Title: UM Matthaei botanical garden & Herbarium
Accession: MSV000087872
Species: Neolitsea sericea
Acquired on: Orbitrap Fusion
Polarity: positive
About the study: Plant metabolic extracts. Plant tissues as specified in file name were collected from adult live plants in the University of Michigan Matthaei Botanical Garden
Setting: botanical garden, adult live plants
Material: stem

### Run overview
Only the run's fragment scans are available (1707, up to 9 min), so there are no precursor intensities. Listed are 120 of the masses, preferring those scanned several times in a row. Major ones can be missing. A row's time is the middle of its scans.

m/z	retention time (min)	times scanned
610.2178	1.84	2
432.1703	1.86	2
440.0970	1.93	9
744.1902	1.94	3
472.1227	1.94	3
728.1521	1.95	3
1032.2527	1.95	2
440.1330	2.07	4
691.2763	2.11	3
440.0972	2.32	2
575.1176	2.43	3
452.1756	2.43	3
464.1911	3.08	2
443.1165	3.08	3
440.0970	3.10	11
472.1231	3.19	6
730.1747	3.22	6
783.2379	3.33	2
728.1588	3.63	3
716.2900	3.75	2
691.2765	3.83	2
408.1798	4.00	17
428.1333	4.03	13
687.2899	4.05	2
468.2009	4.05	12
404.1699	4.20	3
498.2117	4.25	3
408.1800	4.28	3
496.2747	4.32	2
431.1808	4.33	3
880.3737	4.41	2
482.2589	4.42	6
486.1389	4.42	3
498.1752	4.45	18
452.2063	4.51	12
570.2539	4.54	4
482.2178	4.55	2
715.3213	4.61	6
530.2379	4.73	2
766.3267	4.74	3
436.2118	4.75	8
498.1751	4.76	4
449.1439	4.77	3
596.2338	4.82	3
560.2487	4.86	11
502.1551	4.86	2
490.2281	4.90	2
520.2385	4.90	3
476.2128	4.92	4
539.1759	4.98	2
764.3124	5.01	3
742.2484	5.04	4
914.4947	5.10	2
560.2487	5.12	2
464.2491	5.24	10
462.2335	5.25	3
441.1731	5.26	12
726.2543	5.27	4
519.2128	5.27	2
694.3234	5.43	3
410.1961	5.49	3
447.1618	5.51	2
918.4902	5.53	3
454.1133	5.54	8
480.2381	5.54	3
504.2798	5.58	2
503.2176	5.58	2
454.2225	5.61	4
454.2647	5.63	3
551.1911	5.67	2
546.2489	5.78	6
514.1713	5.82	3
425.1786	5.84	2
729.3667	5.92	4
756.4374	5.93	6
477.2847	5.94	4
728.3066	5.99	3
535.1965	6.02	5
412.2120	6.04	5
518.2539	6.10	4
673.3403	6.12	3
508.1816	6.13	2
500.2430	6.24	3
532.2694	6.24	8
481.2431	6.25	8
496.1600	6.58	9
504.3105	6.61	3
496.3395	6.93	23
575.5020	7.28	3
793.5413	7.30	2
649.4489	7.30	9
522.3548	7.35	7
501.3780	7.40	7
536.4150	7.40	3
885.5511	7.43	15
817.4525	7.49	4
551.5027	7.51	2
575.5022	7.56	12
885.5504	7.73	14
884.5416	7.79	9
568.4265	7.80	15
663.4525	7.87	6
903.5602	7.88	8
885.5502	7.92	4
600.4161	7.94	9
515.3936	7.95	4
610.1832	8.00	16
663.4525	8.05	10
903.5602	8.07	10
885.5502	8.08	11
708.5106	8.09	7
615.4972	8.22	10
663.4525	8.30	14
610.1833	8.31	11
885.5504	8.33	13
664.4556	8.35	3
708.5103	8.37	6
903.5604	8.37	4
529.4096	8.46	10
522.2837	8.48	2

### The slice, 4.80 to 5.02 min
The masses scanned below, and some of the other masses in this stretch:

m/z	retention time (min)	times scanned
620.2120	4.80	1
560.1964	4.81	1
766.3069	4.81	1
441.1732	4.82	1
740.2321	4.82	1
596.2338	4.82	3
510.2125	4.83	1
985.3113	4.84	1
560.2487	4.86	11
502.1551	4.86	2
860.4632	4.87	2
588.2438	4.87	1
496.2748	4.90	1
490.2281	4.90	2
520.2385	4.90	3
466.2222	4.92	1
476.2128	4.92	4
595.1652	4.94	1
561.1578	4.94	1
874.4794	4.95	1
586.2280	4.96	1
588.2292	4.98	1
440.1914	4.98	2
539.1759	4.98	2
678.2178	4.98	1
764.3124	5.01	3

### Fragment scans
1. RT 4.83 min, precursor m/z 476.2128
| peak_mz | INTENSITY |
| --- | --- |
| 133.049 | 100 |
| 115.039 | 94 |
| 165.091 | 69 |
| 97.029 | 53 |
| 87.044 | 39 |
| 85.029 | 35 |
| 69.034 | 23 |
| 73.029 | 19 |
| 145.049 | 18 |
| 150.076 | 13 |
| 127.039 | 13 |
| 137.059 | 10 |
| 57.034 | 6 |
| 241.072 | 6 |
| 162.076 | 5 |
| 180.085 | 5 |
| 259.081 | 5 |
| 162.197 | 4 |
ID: Ion C21H34NO11+, likely [M+NH4]+ of C21H30O11; structure open. Class: Organooxygen compounds.
Peak formulas, by exact mass: 259.081 C11H15O7+; 165.091 C10H13O2+; 162.076 C6H12NO4+; 150.076 C5H12NO4+; 145.049 C6H9O4+; 137.059 C8H9O2+; 133.049 C5H9O4+; 127.039 C6H7O3+; 115.039 C5H7O3+; 97.029 C5H5O2+; 87.044 C4H7O2+; 85.029 C4H5O2+; 73.029 C3H5O2+; 69.034 C4H5O+; 57.034 C3H5O+
Possible structures for C21H30O11 [M+NH4]+ (probability): 2-Methoxy-4-allylphenyl 6-O-apio-furanosyl-glucopyranoside, C=CCc1ccc(OC2OC(COC3OCC(O)(CO)C3O)C(O)C(O)C2O)c(OC)c1 (0.50); Gein, C=CCc1ccc(OC2OC(COC3OCC(O)C(O)C3O)C(O)C(O)C2O)c(OC)c1 (0.04); not listed (0.46)

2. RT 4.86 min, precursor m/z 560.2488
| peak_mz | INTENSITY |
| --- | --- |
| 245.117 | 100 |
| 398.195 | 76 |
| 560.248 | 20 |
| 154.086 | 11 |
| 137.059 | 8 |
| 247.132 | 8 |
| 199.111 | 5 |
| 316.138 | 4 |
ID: Ion C29H38NO10+, likely [M+H]+ of C29H37NO10; structure open.
Peak formulas, by exact mass: 560.248 precursor; 398.195 C23H28NO5+ (loss of C6H10O5); 316.138 C14H22NO7+; 247.132 C15H19O3+; 245.117 C15H17O3+; 199.111 C14H15O+; 154.086 C8H12NO2+; 137.059 C8H9O2+

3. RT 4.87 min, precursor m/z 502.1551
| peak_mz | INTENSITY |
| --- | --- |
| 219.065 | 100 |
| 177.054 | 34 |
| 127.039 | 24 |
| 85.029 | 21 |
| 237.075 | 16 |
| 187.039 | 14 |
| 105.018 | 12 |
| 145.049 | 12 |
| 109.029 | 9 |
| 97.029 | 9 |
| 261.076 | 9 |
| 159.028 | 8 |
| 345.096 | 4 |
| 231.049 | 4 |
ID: Ion C21H28NO13+, likely [M+NH4]+ of C21H24O13; structure open. Class: Organooxygen compounds.
Peak formulas, by exact mass: 345.096 C18H17O7+; 261.076 C14H13O5+; 237.075 C12H13O5+; 231.049 C9H11O7+; 219.065 C12H11O4+; 187.039 C11H7O3+; 177.054 C10H9O3+; 159.028 C6H7O5+; 145.049 C6H9O4+; 127.039 C6H7O3+; 109.029 C6H5O2+; 105.018 C3H5O4+; 97.029 C5H5O2+; 85.029 C4H5O2+

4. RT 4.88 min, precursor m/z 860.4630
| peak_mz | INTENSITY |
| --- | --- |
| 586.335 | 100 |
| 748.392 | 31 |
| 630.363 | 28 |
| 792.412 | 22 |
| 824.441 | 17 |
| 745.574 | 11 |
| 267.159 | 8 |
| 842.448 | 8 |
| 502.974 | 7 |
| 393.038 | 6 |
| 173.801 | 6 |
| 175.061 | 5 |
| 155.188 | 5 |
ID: Ion formula C42H70NO17+; adduct and structure open. This scan alone may not settle the call.
Peak formulas, by exact mass: 824.441 C42H66NO15+ (loss of 2 H2O); 792.412 C38H64O17+•; 748.392 C39H58NO13+; 586.335 C30H50O11+•; 267.159 C15H23O4+

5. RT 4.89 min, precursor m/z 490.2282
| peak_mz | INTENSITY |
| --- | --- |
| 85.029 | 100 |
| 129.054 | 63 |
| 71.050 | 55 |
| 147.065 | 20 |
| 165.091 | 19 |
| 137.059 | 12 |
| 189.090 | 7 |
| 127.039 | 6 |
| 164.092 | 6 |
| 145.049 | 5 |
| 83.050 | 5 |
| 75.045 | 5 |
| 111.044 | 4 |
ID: Tentatively Eugenol rutinoside, C=CCc1ccc(OC2OC(COC3OC(C)C(O)C(O)C3O)C(O)C(O)C2O)c(OC)c1 or a related isomer (C22H32O11, [M+NH4]+).
Peak formulas, by exact mass: 189.090 C12H13O2+; 165.091 C10H13O2+; 164.092 C6H14NO4+; 147.065 C6H11O4+; 145.049 C6H9O4+; 137.059 C8H9O2+; 129.054 C6H9O3+; 127.039 C6H7O3+; 111.044 C6H7O2+; 85.029 C4H5O2+; 83.050 C5H7O+; 75.045 C3H7O2+; 71.050 C4H7O+
Possible structures for C22H32O11 [M+NH4]+ (probability): Eugenol rutinoside, C=CCc1ccc(OC2OC(COC3OC(C)C(O)C(O)C3O)C(O)C(O)C2O)c(OC)c1 (0.35); not listed (0.65)

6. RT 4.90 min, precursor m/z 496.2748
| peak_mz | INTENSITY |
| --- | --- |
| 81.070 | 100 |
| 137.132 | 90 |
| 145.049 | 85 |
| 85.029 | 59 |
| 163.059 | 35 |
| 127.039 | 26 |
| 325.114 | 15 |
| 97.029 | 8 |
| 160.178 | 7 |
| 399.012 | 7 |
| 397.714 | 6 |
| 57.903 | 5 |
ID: Tentatively Jasminoside N, CC(C)=CCCC(C)=CCOC1OC(COC2OC(CO)C(O)C(O)C2O)C(O)C(O)C1O or a related isomer (C22H38O11, [M+NH4]+). Class: Prenol lipids.
Peak formulas, by exact mass: 163.059 C6H11O5+; 145.049 C6H9O4+; 137.132 C10H17+; 127.039 C6H7O3+; 97.029 C5H5O2+; 85.029 C4H5O2+; 81.070 C6H9+
Possible structures for C22H38O11 [M+NH4]+ (probability): Jasminoside N, CC(C)=CCCC(C)=CCOC1OC(COC2OC(CO)C(O)C(O)C2O)C(O)C(O)C1O (0.12); C=CC(C)(CCC=C(C)C)OC1OC(CO)C(OC2OC(CO)C(O)C(O)C2O)C(O)C1O (0.09); CC(C)=CCCC(C)=CCOC1OC(CO)C(OC2OC(CO)C(O)C(O)C2O)C(O)C1O (0.06); C=CC(C)(CCC=C(C)C)OC1OC(COC2OC(CO)C(O)C(O)C2O)C(O)C(O)C1O (in silico) (0.03); not listed (0.70)

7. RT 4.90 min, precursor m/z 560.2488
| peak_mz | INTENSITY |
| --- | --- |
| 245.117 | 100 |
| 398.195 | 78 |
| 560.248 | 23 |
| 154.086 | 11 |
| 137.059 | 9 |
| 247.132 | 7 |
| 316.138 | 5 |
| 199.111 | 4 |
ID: Ion formula C29H38NO10+; adduct and structure open.
Peak formulas, by exact mass: 560.248 precursor; 398.195 C23H28NO5+ (loss of C6H10O5); 316.138 C14H22NO7+; 247.132 C15H19O3+; 245.117 C15H17O3+; 199.111 C14H15O+; 154.086 C8H12NO2+; 137.059 C8H9O2+

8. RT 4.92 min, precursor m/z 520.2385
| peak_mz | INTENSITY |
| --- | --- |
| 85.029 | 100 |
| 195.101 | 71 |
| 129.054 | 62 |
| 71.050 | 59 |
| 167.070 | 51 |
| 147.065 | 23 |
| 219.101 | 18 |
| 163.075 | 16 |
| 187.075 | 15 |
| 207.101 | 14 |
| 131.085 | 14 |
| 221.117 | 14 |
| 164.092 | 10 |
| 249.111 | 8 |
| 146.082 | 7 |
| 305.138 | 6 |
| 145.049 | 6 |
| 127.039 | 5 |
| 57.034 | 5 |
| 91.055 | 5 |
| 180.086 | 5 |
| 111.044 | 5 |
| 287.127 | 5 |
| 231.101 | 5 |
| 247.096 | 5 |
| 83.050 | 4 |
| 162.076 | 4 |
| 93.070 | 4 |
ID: Ion C23H38NO12+, likely [M+NH4]+ of C23H34O12; structure open. Class: Organooxygen compounds.
Peak formulas, by exact mass: 249.111 C14H17O4+; 247.096 C14H15O4+; 231.101 C14H15O3+; 221.117 C13H17O3+; 219.101 C13H15O3+; 207.101 C12H15O3+; 195.101 C11H15O3+; 187.075 C12H11O2+; 180.086 C6H14NO5+; 167.070 C9H11O3+; 164.092 C6H14NO4+; 163.075 C10H11O2+; 162.076 C6H12NO4+; 147.065 C6H11O4+; 145.049 C6H9O4+; 131.085 C10H11+; 129.054 C6H9O3+; 127.039 C6H7O3+; 111.044 C6H7O2+; 93.070 C7H9+; 91.055 C7H7+; 85.029 C4H5O2+; 83.050 C5H7O+; 71.050 C4H7O+; 57.034 C3H5O+
Possible structures for C23H34O12 [M+NH4]+ (probability): CC=Cc1cc(OC)c(OC2OC(COC3OC(C)C(O)C(O)C3O)C(O)C(O)C2O)c(OC)c1 (0.26); not listed (0.74)

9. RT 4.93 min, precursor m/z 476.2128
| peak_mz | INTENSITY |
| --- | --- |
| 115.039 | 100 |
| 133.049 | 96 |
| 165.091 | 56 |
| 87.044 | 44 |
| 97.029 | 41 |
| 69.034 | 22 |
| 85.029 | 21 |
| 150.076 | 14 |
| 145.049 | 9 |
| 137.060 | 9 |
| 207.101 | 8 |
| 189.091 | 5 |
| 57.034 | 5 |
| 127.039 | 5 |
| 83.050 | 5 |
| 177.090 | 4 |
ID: Level 3: related to the [M+NH4]+ ion of a known compound, CC(C)=CCc1cc(OC2OC(COC3OCC(O)(CO)C3O)C(O)C(O)C2O)ccc1O, with -CH2 (-14.0157 Da). Likely C21H30O11, observed as [M+NH4]+. Likely change: one CH2 fewer (demethylated form or lower homolog). Treat the relationship as a lead only.
Peak formulas, by exact mass: 207.101 C12H15O3+; 189.091 C12H13O2+; 177.090 C11H13O2+; 165.091 C10H13O2+; 150.076 C5H12NO4+; 145.049 C6H9O4+; 133.049 C5H9O4+; 127.039 C6H7O3+; 115.039 C5H7O3+; 97.029 C5H5O2+; 87.044 C4H7O2+; 85.029 C4H5O2+; 69.034 C4H5O+; 57.034 C3H5O+

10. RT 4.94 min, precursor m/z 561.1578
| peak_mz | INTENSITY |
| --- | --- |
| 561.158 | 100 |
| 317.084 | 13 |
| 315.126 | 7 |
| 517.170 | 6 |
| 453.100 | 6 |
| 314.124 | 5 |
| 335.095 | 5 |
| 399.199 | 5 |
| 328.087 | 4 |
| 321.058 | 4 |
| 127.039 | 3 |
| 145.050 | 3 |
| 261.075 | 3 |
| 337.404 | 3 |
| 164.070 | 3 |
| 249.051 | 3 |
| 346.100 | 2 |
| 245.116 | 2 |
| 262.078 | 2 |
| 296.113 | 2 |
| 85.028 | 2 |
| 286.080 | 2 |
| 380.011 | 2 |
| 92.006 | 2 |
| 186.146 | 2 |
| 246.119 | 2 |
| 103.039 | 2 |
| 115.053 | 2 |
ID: Best ion formula, uncertain: C25H30NaO13+. This scan alone may not settle the call.
Peak formulas, by exact mass: 561.158 precursor; 453.100 C18H22NaO12+ (loss of C7H8O); 335.095 C11H20NaO10+; 321.058 C13H14NaO8+; 317.084 C11H18NaO9+; 286.080 C14H15NaO5+•; 261.075 C14H13O5+; 249.051 C14H10NaO3+; 145.050 C6H9O4+; 127.039 C6H7O3+; 115.053 C9H7+; 103.039 C4H7O3+; 85.028 C4H5O2+

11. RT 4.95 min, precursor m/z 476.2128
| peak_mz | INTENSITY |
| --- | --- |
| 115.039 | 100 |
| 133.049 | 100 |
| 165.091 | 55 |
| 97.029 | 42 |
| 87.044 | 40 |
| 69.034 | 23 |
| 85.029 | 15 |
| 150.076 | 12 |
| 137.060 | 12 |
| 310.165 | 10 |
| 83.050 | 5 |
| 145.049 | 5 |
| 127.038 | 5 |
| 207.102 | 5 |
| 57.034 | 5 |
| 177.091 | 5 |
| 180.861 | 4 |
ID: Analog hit: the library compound | CC(C)=CCc1cc(OC2OC(COC3OCC(O)(CO)C3O)C(O)C(O)C2O)ccc1O | [M+NH4]+ | delta -14.0157 | -CH2. Likely C21H30O11, observed as [M+NH4]+. The link is tentative.
Peak formulas, by exact mass: 207.102 C12H15O3+; 177.091 C11H13O2+; 165.091 C10H13O2+; 150.076 C5H12NO4+; 145.049 C6H9O4+; 133.049 C5H9O4+; 127.038 C6H7O3+; 115.039 C5H7O3+; 97.029 C5H5O2+; 87.044 C4H7O2+; 85.029 C4H5O2+; 69.034 C4H5O+; 57.034 C3H5O+

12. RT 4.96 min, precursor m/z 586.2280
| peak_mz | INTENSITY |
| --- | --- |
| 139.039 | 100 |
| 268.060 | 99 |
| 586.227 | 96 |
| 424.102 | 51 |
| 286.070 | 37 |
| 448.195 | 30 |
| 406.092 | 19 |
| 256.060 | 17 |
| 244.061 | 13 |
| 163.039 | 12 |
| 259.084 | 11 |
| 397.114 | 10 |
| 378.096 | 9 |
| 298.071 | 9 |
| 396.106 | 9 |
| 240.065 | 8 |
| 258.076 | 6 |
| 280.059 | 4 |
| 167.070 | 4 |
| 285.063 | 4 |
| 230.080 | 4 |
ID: Ranked ion formulas (unconfirmed): C30H36NO11+ 0.78. Assuming C30H36NO11+: peaks explained: 448.195 C23H30NO8+, 424.102 C22H18NO8+, 396.106 C21H18NO7+, 378.096 C21H16NO6+, 298.071 C16H12NO5+, 286.070 C15H12NO5+, 280.059 C16H10NO4+, 268.060 C15H10NO4+, 258.076 C14H12NO4+, 256.060 C14H10NO4+, 244.061 C13H10NO4+, 240.065 C14H10NO3+, 230.080 C13H12NO3+, 167.070 C9H11O3+, 163.039 C9H7O3+, 139.039 C7H7O3+.

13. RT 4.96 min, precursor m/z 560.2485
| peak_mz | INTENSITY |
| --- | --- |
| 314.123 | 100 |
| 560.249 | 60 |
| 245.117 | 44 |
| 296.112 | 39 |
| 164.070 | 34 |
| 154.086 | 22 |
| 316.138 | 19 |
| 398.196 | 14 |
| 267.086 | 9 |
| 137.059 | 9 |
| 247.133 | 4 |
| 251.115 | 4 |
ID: Best ion formula, uncertain: C29H38NO10+.
Peak formulas, by exact mass: 560.249 precursor; 398.196 C23H28NO5+ (loss of C6H10O5); 316.138 C14H22NO7+; 314.123 C14H20NO7+; 296.112 C14H18NO6+; 267.086 C13H15O6+; 247.133 C15H19O3+; 245.117 C15H17O3+; 164.070 C9H10NO2+; 154.086 C8H12NO2+; 137.059 C8H9O2+

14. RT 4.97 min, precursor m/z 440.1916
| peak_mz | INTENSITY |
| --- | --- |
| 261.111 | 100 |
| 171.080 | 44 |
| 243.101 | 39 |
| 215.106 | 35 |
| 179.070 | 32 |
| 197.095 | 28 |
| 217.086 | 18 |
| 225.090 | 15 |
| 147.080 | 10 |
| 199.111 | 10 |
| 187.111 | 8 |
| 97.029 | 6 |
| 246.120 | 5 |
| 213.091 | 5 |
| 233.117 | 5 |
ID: Ion C21H30NO9+, likely [M+NH4]+ of C21H26O9; structure open.
Peak formulas, by exact mass: 261.111 C15H17O4+ (loss of C6H13NO5); 243.101 C15H15O3+ (loss of C6H15NO6); 233.117 C14H17O3+; 225.090 C15H13O2+; 217.086 C13H13O3+; 215.106 C14H15O2+; 213.091 C14H13O2+; 199.111 C14H15O+; 197.095 C14H13O+; 187.111 C13H15O+; 179.070 C10H11O3+; 171.080 C12H11O+; 147.080 C10H11O+; 97.029 C5H5O2+

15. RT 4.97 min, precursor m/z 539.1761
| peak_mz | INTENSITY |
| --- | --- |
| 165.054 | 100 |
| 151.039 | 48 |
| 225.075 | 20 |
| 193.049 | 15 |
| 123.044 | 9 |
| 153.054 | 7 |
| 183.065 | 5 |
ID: Ion formula C25H31O13+; adduct and structure open. Class: Prenol lipids.
Peak formulas, by exact mass: 225.075 C11H13O5+; 193.049 C10H9O4+; 183.065 C9H11O4+; 165.054 C9H9O3+; 153.054 C8H9O3+; 151.039 C8H7O3+; 123.044 C7H7O2+
Possible structures (probability): CC=C1C2OC=C(C(=O)OC)C1CC(=O)OCC(c1ccc(O)c(O)c1)OCC1OC(O2)C(O)C(O)C1O as [M+H]+ (0.13); CC=C1C(OC2OC(CO)C(O)C(O)C2O)OC=C(C(=O)OC)C1CC(=O)OCC(O)c1ccc(O)c(O)c1 as [M+H-H2O]+ (0.08); CC=C1C(OC2OC(CO)C(O)C(O)C2O)OC=C(C(=O)OC)C1CC(=O)OC=Cc1ccc(O)c(O)c1 as [M+H]+ (in silico) (0.06); not listed (0.73)

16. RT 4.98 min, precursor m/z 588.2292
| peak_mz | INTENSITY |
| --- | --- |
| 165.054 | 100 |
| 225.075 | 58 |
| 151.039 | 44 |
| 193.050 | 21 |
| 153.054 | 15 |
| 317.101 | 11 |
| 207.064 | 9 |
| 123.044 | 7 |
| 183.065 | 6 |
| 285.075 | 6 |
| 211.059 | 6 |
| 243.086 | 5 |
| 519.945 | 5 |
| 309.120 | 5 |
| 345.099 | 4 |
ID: Tentatively 2''-Methoxy-(S)-oleuropein, CC=C1C(OC2OC(CO)C(O)C(O)C2O)OC=C(C(=O)OC)C1CC(=O)OCC(OC)c1ccc(O)c(O)c1 or a related isomer (C26H34O14, [M+NH4]+). Class: Prenol lipids.
Peak formulas, by exact mass: 317.101 C17H17O6+; 285.075 C16H13O5+; 243.086 C11H15O6+; 225.075 C11H13O5+; 207.064 C11H11O4+; 193.050 C10H9O4+; 183.065 C9H11O4+; 165.054 C9H9O3+; 153.054 C8H9O3+; 151.039 C8H7O3+; 123.044 C7H7O2+
Possible structures for C26H34O14 [M+NH4]+ (probability): 2''-Methoxy-(S)-oleuropein, CC=C1C(OC2OC(CO)C(O)C(O)C2O)OC=C(C(=O)OC)C1CC(=O)OCC(OC)c1ccc(O)c(O)c1 (0.41); not listed (0.59)

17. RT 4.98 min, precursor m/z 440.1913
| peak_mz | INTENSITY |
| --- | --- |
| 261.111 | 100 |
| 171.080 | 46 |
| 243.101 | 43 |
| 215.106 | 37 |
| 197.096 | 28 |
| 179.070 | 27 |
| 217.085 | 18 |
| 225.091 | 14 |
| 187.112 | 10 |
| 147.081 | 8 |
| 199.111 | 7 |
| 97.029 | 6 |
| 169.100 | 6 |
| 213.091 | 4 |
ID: Ion C21H30NO9+, likely [M+NH4]+ of C21H26O9; structure open.
Peak formulas, by exact mass: 261.111 C15H17O4+ (loss of C6H13NO5); 243.101 C15H15O3+ (loss of C6H15NO6); 225.091 C15H13O2+; 217.085 C13H13O3+; 215.106 C14H15O2+; 213.091 C14H13O2+; 199.111 C14H15O+; 197.096 C14H13O+; 187.112 C13H15O+; 179.070 C10H11O3+; 171.080 C12H11O+; 169.100 C13H13+; 147.081 C10H11O+; 97.029 C5H5O2+

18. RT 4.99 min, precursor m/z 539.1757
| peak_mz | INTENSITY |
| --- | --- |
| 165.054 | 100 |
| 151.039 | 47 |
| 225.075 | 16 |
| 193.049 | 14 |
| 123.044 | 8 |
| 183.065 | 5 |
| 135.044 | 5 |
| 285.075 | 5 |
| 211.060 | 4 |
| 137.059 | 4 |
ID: Ion formula C25H31O13+; adduct and structure open. Class: Prenol lipids.
Peak formulas, by exact mass: 285.075 C16H13O5+; 225.075 C11H13O5+; 211.060 C10H11O5+; 193.049 C10H9O4+; 183.065 C9H11O4+; 165.054 C9H9O3+; 151.039 C8H7O3+; 137.059 C8H9O2+; 135.044 C8H7O2+; 123.044 C7H7O2+

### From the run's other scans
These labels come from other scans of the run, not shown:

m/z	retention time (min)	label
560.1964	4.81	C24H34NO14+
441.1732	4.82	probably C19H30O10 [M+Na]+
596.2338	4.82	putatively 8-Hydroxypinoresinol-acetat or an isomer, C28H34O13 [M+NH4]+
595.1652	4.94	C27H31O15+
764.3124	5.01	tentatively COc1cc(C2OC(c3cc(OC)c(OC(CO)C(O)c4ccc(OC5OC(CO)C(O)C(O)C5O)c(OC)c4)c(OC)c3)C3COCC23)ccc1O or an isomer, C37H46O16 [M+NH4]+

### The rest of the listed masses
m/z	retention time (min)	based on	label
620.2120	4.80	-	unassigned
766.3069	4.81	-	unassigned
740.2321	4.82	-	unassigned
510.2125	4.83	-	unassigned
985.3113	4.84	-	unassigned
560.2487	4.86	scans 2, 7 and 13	probably C29H37NO10 [M+H]+
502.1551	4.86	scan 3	probably C21H24O13 [M+NH4]+
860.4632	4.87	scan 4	probably C42H70NO17+
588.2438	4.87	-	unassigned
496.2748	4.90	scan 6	tentatively Jasminoside N or an isomer, C22H38O11 [M+NH4]+
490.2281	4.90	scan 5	tentatively Eugenol rutinoside or an isomer, C22H32O11 [M+NH4]+
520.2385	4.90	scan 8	probably C23H34O12 [M+NH4]+
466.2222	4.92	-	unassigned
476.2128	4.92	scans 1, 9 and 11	probably C21H30O11 [M+NH4]+
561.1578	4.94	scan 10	tentatively C25H30NaO13+
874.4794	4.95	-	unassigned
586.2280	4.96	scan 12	unassigned
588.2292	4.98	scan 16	tentatively 2''-Methoxy-(S)-oleuropein or an isomer, C26H34O14 [M+NH4]+
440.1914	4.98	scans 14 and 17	probably C21H26O9 [M+NH4]+
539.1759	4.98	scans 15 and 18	C25H31O13+
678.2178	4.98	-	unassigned